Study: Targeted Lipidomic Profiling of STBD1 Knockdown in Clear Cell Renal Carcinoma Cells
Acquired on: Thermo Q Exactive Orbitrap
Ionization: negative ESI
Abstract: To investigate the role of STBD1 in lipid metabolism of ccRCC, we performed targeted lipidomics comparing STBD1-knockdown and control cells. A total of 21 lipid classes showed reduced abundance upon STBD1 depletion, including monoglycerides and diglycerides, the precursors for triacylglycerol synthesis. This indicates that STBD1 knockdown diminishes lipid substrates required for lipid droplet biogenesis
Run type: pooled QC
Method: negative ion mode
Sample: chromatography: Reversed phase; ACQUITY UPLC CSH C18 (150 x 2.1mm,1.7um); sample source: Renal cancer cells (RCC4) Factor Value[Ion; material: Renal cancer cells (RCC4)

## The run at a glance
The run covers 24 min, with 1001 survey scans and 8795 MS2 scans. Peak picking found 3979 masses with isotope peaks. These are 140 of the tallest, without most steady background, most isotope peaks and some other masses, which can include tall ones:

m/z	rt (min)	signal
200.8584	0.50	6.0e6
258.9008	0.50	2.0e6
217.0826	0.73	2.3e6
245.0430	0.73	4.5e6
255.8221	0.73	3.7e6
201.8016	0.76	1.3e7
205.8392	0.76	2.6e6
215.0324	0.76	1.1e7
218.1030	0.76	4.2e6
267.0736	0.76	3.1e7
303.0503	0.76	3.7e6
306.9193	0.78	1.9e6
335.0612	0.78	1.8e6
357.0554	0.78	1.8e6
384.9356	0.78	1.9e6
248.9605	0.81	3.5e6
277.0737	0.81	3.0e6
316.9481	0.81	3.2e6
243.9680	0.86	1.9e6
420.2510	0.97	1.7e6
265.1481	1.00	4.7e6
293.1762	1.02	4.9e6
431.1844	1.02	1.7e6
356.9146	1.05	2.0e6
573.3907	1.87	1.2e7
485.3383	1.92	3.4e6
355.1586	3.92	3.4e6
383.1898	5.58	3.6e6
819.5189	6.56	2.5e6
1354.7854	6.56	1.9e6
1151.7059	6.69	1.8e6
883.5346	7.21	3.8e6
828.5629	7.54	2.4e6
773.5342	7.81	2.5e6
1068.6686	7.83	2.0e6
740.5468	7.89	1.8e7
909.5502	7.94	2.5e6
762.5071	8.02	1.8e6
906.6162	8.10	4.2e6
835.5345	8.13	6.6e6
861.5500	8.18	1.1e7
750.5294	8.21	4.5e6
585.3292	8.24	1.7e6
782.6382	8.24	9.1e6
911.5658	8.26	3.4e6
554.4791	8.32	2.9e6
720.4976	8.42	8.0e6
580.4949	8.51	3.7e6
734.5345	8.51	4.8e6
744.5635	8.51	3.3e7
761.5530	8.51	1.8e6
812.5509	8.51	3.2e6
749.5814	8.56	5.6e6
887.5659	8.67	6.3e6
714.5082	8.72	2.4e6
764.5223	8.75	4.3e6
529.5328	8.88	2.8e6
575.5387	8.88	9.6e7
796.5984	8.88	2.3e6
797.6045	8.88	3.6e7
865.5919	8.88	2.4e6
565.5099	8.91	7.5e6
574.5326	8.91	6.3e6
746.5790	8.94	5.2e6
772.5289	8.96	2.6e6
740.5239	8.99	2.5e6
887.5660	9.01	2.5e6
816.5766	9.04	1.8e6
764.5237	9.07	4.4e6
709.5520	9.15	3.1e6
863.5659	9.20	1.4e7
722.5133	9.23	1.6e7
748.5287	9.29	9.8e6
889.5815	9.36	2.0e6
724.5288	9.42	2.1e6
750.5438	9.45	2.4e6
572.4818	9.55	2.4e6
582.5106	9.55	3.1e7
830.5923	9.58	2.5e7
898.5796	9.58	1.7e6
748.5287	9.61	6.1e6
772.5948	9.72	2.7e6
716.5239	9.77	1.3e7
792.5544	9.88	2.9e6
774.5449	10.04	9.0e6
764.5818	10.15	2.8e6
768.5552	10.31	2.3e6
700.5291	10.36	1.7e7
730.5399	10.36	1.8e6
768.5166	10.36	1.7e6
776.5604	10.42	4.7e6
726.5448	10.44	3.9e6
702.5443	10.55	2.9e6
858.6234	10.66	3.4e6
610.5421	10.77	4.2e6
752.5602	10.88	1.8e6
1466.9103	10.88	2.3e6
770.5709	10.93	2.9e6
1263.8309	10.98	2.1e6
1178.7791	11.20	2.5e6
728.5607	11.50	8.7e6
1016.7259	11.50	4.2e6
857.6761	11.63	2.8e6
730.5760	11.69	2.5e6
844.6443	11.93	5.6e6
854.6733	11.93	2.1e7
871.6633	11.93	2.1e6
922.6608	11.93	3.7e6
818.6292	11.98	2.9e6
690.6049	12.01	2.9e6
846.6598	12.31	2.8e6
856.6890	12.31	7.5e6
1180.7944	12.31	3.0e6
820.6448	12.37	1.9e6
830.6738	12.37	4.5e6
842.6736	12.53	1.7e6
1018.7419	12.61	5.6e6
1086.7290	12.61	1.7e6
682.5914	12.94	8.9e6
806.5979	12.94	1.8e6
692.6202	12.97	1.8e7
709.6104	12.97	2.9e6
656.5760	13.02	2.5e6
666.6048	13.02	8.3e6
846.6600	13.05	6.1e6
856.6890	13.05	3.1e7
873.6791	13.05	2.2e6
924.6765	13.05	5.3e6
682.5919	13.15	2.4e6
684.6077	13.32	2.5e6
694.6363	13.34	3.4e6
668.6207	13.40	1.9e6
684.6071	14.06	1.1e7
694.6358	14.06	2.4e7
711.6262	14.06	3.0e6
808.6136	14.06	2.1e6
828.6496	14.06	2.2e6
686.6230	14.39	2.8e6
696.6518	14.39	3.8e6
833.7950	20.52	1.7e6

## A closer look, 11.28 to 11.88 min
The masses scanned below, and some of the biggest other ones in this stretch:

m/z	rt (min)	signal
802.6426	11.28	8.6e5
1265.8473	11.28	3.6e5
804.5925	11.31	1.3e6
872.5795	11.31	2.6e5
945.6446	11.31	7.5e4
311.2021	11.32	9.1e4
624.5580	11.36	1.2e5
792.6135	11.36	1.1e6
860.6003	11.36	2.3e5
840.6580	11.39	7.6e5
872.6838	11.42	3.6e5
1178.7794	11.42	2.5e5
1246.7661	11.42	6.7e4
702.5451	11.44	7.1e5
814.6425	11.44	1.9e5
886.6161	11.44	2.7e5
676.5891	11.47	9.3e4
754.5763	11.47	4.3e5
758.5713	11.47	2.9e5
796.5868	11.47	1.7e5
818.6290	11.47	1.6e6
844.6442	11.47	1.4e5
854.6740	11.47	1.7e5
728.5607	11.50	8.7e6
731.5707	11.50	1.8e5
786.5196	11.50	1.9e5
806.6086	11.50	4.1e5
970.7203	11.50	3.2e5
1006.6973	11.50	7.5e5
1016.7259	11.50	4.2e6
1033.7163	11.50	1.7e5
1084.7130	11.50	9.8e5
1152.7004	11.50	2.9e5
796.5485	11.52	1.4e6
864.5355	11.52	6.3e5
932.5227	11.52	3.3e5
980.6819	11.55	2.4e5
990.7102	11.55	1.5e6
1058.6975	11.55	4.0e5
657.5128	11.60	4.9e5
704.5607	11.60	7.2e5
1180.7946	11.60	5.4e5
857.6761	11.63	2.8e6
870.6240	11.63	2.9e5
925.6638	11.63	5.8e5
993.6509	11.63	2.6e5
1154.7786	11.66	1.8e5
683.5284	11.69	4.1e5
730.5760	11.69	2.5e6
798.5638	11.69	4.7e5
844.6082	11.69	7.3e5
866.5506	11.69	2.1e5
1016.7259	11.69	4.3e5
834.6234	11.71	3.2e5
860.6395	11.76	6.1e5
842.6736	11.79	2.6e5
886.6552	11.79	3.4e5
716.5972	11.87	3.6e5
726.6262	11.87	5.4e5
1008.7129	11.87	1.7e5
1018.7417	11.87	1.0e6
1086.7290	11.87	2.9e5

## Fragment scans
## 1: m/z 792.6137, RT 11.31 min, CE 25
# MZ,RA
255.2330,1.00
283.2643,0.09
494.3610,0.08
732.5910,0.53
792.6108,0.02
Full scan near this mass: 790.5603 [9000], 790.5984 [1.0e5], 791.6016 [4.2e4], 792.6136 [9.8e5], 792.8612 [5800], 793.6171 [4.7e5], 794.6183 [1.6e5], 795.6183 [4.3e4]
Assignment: Assigned product ions: 732.5910 C41H83NO7P-, 494.3610 C25H53NO6P-, 283.2643 C18H35O2-, 255.2330 C16H31O2-. Tentatively the lipid PC O-34:0 (C42H86NO7P, [M+HCOO]-).

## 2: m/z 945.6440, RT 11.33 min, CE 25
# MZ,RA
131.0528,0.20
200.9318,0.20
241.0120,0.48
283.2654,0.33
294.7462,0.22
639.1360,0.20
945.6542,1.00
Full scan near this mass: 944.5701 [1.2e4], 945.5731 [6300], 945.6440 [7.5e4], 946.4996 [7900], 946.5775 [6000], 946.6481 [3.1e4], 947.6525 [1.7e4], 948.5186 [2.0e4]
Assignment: Likely the lipid PI 42:2 (C51H95O13P, [M-H]-).

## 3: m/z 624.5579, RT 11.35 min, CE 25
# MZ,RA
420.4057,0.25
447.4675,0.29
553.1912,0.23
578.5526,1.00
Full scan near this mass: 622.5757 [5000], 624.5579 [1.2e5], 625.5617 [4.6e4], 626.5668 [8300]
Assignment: The ion is C38H74NO5-.

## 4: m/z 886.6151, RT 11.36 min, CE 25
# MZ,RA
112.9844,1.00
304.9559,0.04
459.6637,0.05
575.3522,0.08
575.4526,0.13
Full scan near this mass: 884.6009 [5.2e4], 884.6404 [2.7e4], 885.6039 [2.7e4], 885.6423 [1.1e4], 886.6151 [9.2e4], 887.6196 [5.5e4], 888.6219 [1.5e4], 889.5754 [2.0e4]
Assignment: Best ion formula, uncertain: C46H90NNaO11P-. This ion alone may not settle the call.

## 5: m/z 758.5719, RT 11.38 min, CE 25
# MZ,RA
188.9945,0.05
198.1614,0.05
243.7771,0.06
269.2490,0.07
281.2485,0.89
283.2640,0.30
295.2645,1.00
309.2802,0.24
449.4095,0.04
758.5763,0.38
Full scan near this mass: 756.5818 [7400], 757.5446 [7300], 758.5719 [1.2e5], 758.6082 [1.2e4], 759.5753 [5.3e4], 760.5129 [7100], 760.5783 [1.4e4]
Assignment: Fragments: 309.2802 C20H37O2-, 295.2645 C19H35O2-, 283.2640 C18H35O2-, 281.2485 C18H33O2-. C42H81NO8P-; most likely C42H82NO8P as [M-H]-. No structure assigned. Class: Glycerophospholipids.

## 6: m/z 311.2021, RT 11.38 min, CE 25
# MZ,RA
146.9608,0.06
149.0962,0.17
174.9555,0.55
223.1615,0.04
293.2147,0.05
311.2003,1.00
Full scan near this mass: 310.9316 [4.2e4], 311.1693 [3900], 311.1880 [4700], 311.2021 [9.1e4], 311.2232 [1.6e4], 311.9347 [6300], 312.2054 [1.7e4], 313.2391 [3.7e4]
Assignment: Best ion formula, uncertain: C21H27O2-.

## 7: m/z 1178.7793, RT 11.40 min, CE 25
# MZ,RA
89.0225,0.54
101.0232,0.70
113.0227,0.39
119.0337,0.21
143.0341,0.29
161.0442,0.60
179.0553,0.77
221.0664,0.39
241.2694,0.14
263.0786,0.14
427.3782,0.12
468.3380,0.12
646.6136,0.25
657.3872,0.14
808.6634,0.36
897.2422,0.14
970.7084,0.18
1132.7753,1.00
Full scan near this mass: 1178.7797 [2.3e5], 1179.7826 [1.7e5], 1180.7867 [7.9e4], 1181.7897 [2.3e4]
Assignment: Assigned ions: 1132.7753 C60H110NO18-, 427.3782 C26H51O4-, 221.0664 C8H13O7-, 179.0553 C6H11O6-, 143.0341 C6H7O4-. The ion is C61H112NO20-.

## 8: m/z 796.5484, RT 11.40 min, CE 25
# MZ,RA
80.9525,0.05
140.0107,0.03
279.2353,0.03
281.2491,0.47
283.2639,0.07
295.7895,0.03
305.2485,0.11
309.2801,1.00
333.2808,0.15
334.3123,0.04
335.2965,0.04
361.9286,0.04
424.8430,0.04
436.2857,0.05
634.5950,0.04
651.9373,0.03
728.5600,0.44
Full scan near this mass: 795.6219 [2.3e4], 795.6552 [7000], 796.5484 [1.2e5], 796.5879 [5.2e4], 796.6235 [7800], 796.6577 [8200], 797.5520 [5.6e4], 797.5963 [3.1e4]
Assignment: Best ion formula, uncertain: C42H80NNaO9P-. This ion alone may not settle the call.

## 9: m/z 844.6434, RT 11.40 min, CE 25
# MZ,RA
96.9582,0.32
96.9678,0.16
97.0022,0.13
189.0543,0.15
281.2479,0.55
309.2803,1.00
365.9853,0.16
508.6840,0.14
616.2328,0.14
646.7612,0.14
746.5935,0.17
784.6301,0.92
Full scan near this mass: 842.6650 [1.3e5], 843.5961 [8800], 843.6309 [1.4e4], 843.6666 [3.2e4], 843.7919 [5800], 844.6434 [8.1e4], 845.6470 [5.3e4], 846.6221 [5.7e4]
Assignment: The ion is C47H91NO9P-. A better scan would help confirm this.

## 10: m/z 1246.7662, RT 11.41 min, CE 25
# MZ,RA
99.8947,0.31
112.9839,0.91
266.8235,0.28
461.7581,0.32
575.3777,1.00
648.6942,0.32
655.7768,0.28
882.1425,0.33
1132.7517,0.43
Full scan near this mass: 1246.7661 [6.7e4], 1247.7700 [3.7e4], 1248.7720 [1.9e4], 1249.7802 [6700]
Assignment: Best ion formula, uncertain: C62H113NNaO22-. This ion alone may not settle the call. Some main peaks are unassigned, so the spectrum may be mixed.

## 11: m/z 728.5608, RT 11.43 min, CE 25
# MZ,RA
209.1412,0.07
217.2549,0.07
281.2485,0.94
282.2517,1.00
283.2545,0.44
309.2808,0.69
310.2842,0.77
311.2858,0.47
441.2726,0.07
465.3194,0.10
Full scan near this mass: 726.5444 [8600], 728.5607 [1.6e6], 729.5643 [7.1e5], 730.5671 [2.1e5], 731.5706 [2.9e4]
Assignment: Assigned product ions: 309.2808 C20H37O2-, 281.2485 C18H33O2-. The ion is C41H79NO7P-.

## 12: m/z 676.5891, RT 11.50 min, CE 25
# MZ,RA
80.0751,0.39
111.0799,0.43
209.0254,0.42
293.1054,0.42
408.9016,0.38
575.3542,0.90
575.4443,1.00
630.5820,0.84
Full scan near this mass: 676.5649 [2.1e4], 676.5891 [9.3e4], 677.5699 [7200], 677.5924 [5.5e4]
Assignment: Best ion formula, uncertain: C42H78NO5-. Some main peaks are unassigned, so the spectrum may be mixed.

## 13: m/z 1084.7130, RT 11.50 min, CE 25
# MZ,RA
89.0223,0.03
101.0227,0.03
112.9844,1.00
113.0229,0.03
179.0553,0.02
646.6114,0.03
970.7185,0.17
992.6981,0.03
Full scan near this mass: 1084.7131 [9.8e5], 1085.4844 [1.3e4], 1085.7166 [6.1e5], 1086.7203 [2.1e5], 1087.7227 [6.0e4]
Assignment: The ion is C56H103NNaO17-. This ion alone may not settle the call.

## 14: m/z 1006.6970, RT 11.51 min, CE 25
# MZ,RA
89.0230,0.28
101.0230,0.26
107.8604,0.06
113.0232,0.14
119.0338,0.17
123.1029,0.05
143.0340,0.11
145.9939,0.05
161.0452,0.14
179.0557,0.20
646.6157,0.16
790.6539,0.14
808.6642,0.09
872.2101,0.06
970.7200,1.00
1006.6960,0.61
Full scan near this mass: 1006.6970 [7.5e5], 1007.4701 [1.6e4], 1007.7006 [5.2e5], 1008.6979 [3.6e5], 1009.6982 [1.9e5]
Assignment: Fragments: 970.7200 C54H100NO13-, 646.6157 C42H80NO3-, 179.0557 C6H11O6-. C54H101ClNO13-; most likely C54H101NO13 as [M+Cl]-. No structure assigned.

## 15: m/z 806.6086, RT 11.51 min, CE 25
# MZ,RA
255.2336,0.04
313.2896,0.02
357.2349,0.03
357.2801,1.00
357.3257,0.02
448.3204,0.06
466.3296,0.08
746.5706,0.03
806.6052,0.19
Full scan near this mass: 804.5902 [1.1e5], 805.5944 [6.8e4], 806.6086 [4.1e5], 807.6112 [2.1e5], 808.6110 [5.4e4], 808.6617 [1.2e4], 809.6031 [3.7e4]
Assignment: Fragments: 466.3296 C23H49NO6P-, 448.3204 C23H47NO5P-, 357.2801 C24H37O2-, 255.2336 C16H31O2-. Likely the lipid PE O-42:5 (C47H86NO7P, [M-H]-).

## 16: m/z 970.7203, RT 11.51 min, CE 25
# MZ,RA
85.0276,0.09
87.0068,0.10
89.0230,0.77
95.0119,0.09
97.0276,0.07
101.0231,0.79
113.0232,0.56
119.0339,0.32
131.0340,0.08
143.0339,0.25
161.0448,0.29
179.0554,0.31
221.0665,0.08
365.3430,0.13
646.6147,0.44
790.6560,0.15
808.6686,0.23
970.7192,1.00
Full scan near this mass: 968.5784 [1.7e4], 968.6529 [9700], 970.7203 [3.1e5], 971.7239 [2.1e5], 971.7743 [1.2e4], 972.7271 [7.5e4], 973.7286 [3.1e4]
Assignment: Appears at about the same time as scan 14, and together they fit one molecule, C54H101NO13, as [M+Cl]- there and [M-H]- here. That would make the ion C54H100NO13-.

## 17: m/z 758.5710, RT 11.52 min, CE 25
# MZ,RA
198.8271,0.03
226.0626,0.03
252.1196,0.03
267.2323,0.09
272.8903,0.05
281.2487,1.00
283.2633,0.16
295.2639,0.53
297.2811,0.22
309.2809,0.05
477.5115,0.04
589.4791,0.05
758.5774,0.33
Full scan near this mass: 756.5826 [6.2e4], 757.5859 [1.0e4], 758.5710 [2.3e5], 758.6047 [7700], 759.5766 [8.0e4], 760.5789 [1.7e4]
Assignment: C42H81NO8P-; most likely C42H82NO8P as [M-H]-. No structure assigned.

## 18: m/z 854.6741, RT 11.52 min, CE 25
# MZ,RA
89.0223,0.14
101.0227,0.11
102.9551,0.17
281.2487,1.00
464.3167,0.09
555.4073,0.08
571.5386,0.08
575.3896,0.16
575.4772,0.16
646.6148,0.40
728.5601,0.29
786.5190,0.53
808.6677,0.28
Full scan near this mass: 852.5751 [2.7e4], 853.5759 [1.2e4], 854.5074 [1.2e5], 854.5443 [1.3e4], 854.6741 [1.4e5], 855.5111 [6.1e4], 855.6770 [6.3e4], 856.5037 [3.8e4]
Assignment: Fragments: 808.6677 C48H90NO8-, 646.6148 C42H80NO3-, 464.3167 C30H42NO3-, 281.2487 C18H33O2-. The ion is C49H92NO10-.

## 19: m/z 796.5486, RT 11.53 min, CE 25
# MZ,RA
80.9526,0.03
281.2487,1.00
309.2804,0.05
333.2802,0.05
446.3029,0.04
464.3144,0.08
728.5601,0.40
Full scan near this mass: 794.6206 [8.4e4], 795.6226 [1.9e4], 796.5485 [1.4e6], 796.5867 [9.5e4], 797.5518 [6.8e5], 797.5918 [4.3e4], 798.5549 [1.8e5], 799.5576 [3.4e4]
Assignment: Tentatively the lipid PE O-36:2 (C41H80NO7P, [M-H+HCOONa]-). This ion alone may not settle the call.

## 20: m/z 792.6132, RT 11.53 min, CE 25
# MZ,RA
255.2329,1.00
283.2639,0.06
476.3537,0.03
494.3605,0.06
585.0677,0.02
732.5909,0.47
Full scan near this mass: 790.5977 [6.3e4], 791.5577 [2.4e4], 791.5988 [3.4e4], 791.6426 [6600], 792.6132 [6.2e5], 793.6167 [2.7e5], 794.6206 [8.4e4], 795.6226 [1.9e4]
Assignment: Peaks explained: 732.5909 C41H83NO7P-, 494.3605 C25H53NO6P-, 283.2639 C18H35O2-, 255.2329 C16H31O2-. Tentatively the lipid PC O-34:0 (C42H86NO7P, [M+HCOO]-).

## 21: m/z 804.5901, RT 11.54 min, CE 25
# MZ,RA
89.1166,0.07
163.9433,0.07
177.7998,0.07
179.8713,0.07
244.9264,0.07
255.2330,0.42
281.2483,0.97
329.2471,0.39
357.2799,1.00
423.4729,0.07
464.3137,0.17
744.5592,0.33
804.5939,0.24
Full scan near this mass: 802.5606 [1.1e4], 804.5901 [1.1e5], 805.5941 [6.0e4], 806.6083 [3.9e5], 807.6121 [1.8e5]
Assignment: C47H83NO7P-; most likely C47H84NO7P as [M-H]-. No structure assigned. A better scan would help confirm this.

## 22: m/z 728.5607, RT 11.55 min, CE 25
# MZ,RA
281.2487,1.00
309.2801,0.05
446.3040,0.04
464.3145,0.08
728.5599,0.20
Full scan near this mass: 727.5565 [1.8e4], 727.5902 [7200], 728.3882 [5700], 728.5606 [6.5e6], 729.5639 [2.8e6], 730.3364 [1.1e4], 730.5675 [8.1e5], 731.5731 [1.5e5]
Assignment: Comes out with scan 19, and the two masses fit one molecule, C41H80NO7P, as [M-H+HCOONa]- there and [M-H]- here. The ion is then C41H79NO7P-.

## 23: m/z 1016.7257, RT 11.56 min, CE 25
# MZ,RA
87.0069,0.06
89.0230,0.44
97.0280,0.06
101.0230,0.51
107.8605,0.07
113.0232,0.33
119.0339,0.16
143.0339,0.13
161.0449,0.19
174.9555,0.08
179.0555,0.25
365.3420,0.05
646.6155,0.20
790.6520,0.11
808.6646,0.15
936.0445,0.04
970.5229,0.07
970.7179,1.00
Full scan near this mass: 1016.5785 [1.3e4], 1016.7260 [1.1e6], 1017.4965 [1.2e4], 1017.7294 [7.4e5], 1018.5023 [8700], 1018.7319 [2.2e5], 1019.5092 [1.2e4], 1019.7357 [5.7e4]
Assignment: Appears at about the same time as scan 14, and together they fit one molecule, C54H101NO13, as [M+Cl]- there and [M+HCOO]- here. The ion is then C55H102NO15-.

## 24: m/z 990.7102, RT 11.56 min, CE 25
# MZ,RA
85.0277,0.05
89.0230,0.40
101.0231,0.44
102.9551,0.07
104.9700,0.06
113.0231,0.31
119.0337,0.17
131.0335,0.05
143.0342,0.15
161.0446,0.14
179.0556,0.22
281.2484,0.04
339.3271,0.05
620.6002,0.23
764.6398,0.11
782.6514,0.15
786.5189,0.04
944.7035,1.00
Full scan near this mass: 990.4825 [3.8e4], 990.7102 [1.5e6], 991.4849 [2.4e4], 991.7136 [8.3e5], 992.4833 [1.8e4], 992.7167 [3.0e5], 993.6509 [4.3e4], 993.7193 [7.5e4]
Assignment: Assigned product ions: 944.7035 C52H98NO13-, 782.6514 C46H88NO8-, 620.6002 C40H78NO3-, 179.0556 C6H11O6-, 161.0446 C6H9O5-, 143.0342 C6H7O4-. The ion is C53H100NO15-.

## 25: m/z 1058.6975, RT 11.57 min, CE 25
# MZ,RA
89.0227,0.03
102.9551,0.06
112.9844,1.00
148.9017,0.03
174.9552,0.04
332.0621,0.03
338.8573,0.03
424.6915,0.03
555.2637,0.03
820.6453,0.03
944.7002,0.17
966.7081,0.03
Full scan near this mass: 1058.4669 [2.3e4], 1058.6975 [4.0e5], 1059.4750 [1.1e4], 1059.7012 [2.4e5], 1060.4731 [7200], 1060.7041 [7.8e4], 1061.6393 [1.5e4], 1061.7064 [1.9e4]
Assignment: Elutes with scan 24, and together they fit one molecule, C52H99NO13, as [M+HCOO]- there and [M+HCOO+HCOONa]- here. The ion is then C54H101NNaO17-.

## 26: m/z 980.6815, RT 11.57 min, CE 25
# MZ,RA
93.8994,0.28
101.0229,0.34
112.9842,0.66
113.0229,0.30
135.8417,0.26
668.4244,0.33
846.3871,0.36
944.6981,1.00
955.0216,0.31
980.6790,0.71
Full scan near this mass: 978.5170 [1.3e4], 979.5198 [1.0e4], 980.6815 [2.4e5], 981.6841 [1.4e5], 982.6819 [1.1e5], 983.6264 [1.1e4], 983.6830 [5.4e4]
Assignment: Appears at about the same time as scan 24, and the two masses fit one molecule, C52H99NO13, as [M+HCOO]- there and [M+Cl]- here. So this ion is probably C52H99ClNO13-.

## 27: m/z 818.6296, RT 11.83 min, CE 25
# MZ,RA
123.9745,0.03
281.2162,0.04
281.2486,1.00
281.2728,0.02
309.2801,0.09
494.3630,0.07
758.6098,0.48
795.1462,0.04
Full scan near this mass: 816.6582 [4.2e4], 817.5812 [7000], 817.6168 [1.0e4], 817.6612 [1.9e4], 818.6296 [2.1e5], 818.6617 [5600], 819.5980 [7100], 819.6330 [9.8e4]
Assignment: Assigned ions: 309.2801 C20H37O2-, 281.2486 C18H33O2-. Tentatively the lipid PC O-36:1 (C44H88NO7P, [M+HCOO]-).

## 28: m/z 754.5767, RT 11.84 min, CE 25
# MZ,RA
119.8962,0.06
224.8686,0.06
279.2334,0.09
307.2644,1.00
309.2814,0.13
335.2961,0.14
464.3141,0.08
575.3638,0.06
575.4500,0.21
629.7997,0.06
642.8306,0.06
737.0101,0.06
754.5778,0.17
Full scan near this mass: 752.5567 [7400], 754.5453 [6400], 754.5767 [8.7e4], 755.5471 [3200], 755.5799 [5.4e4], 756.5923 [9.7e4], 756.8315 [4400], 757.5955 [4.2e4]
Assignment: Peaks explained: 464.3141 C23H47NO6P-, 335.2961 C22H39O2-, 307.2644 C20H35O2-, 279.2334 C18H31O2-. C43H81NO7P-; most likely C43H82NO7P as [M-H]-. No structure assigned. Class: Glycerophospholipids.

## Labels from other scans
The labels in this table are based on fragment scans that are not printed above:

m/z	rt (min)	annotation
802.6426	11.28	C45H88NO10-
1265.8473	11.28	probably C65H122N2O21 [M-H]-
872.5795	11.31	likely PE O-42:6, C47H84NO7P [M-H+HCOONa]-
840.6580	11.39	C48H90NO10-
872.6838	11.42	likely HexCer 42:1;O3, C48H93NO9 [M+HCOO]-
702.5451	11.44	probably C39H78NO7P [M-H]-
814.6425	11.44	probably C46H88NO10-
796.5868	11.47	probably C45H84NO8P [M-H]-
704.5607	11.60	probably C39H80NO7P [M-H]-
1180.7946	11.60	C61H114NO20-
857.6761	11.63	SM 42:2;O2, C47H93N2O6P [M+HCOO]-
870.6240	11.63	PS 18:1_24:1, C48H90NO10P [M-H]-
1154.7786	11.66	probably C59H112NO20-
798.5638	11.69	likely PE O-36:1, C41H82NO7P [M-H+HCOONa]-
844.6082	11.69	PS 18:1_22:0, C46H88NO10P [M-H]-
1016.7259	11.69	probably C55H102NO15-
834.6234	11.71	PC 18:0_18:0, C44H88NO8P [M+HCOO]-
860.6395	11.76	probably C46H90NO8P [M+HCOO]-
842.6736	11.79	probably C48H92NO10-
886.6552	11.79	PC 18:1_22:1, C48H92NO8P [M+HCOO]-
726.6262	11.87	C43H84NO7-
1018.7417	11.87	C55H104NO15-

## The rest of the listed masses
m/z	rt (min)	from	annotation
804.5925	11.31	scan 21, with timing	probably [M-H]- of the molecule that gives 872.5795 (likely PE O-42:6)
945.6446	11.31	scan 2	likely PI 42:2, C51H95O13P [M-H]-
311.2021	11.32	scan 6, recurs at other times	tentatively C21H27O2- (perhaps background, or a peak's tail)
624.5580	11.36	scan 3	C38H74NO5-
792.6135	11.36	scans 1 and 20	tentatively PC O-34:0, C42H86NO7P [M+HCOO]-
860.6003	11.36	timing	probably [M+HCOO+HCOONa]- of the molecule that gives 792.6135 (tentatively PC O-34:0)
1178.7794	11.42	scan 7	probably C61H112NO20-
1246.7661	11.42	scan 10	tentatively C62H113NNaO22- (the spectrum may be mixed)
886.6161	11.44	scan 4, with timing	probably [M+HCOO+HCOONa]- of the molecule that gives 818.6290 (tentatively PC O-36:1)
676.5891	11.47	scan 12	tentatively C42H78NO5- (the spectrum may be mixed)
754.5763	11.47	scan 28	probably C43H82NO7P [M-H]-
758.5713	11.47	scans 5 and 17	probably C42H82NO8P [M-H]-
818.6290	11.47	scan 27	tentatively PC O-36:1, C44H88NO7P [M+HCOO]-
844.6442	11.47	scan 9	probably C47H91NO9P-
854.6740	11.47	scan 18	C49H92NO10-
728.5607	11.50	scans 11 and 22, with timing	probably [M-H]- of the molecule that gives 796.5485 (tentatively PE O-36:2)
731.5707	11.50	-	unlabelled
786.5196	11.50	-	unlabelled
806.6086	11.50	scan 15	likely PE O-42:5, C47H86NO7P [M-H]-
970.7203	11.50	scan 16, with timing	probably [M-H]- of the molecule that gives 1006.6973 (C54H101NO13)
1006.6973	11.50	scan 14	probably C54H101NO13 [M+Cl]-
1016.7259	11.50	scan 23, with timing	probably [M+HCOO]- of the molecule that gives 1006.6973 (C54H101NO13)
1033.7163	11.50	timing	probably [M+NO3]- of the molecule that gives 1006.6973 (C54H101NO13)
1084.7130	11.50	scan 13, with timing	probably C56H103NNaO17-, though it may just be [M+CF3COO]- of the molecule that gives 1006.6973 (C54H101NO13)
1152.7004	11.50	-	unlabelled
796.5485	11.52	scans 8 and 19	tentatively PE O-36:2, C41H80NO7P [M-H+HCOONa]-
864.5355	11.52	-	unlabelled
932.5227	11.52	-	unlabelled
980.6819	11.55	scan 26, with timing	probably [M+Cl]- of the molecule that gives 990.7102 (C52H99NO13)
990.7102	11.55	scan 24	C53H100NO15-, which with 980.6819 and 1058.6975 fits [M+HCOO]- of C52H99NO13
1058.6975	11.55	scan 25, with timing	probably [M+HCOO+HCOONa]- of the molecule that gives 990.7102 (C52H99NO13)
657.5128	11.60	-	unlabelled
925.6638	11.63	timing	probably [M+HCOO+HCOONa]- of the molecule that gives 857.6761 (SM 42:2;O2)
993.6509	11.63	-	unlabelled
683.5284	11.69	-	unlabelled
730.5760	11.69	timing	probably [M-H]- of the molecule that gives 798.5638 (likely PE O-36:1)
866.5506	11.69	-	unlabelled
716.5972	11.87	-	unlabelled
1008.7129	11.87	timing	probably [M+Cl]- of the molecule that gives 1018.7417 (C54H103NO13)
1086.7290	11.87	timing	probably [M+HCOO+HCOONa]- of the molecule that gives 1018.7417 (C54H103NO13)

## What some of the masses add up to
- At 11.31 min, 2 masses probably come from one molecule, likely PE O-42:6 (C47H84NO7P): 872.5795 [M-H+HCOONa]- and 804.5925 [M-H]-.
- At 11.36 min, 2 masses probably come from one molecule, tentatively PC O-34:0 (C42H86NO7P): 792.6135 [M+HCOO]- and 860.6003 [M+HCOO+HCOONa]-.
- At 11.47 min, 2 masses probably come from one molecule, tentatively PC O-36:1 (C44H88NO7P): 818.6290 [M+HCOO]- and 886.6161 [M+HCOO+HCOONa]-.
- At 11.50 min, 4 masses probably come from one molecule, C54H101NO13: 1006.6973 [M+Cl]-, 970.7203 [M-H]-, 1016.7259 [M+HCOO]- and 1033.7163 [M+NO3]-.
- At 11.52 min, 2 masses probably come from one molecule, tentatively PE O-36:2 (C41H80NO7P): 796.5485 [M-H+HCOONa]- and 728.5607 [M-H]-.
- At 11.55 min, 3 masses probably come from one molecule, C52H99NO13: 990.7102 [M+HCOO]-, 980.6819 [M+Cl]- and 1058.6975 [M+HCOO+HCOONa]-.
- At 11.63 min, 2 masses probably come from one molecule, SM 42:2;O2 (C47H93N2O6P): 857.6761 [M+HCOO]- and 925.6638 [M+HCOO+HCOONa]-.
- At 11.69 min, 2 masses probably come from one molecule, likely PE O-36:1 (C41H82NO7P): 798.5638 [M-H+HCOONa]- and 730.5760 [M-H]-.
- At 11.87 min, 3 masses probably come from one molecule, C54H103NO13: 1018.7417 [M+HCOO]-, 1008.7129 [M+Cl]- and 1086.7290 [M+HCOO+HCOONa]-.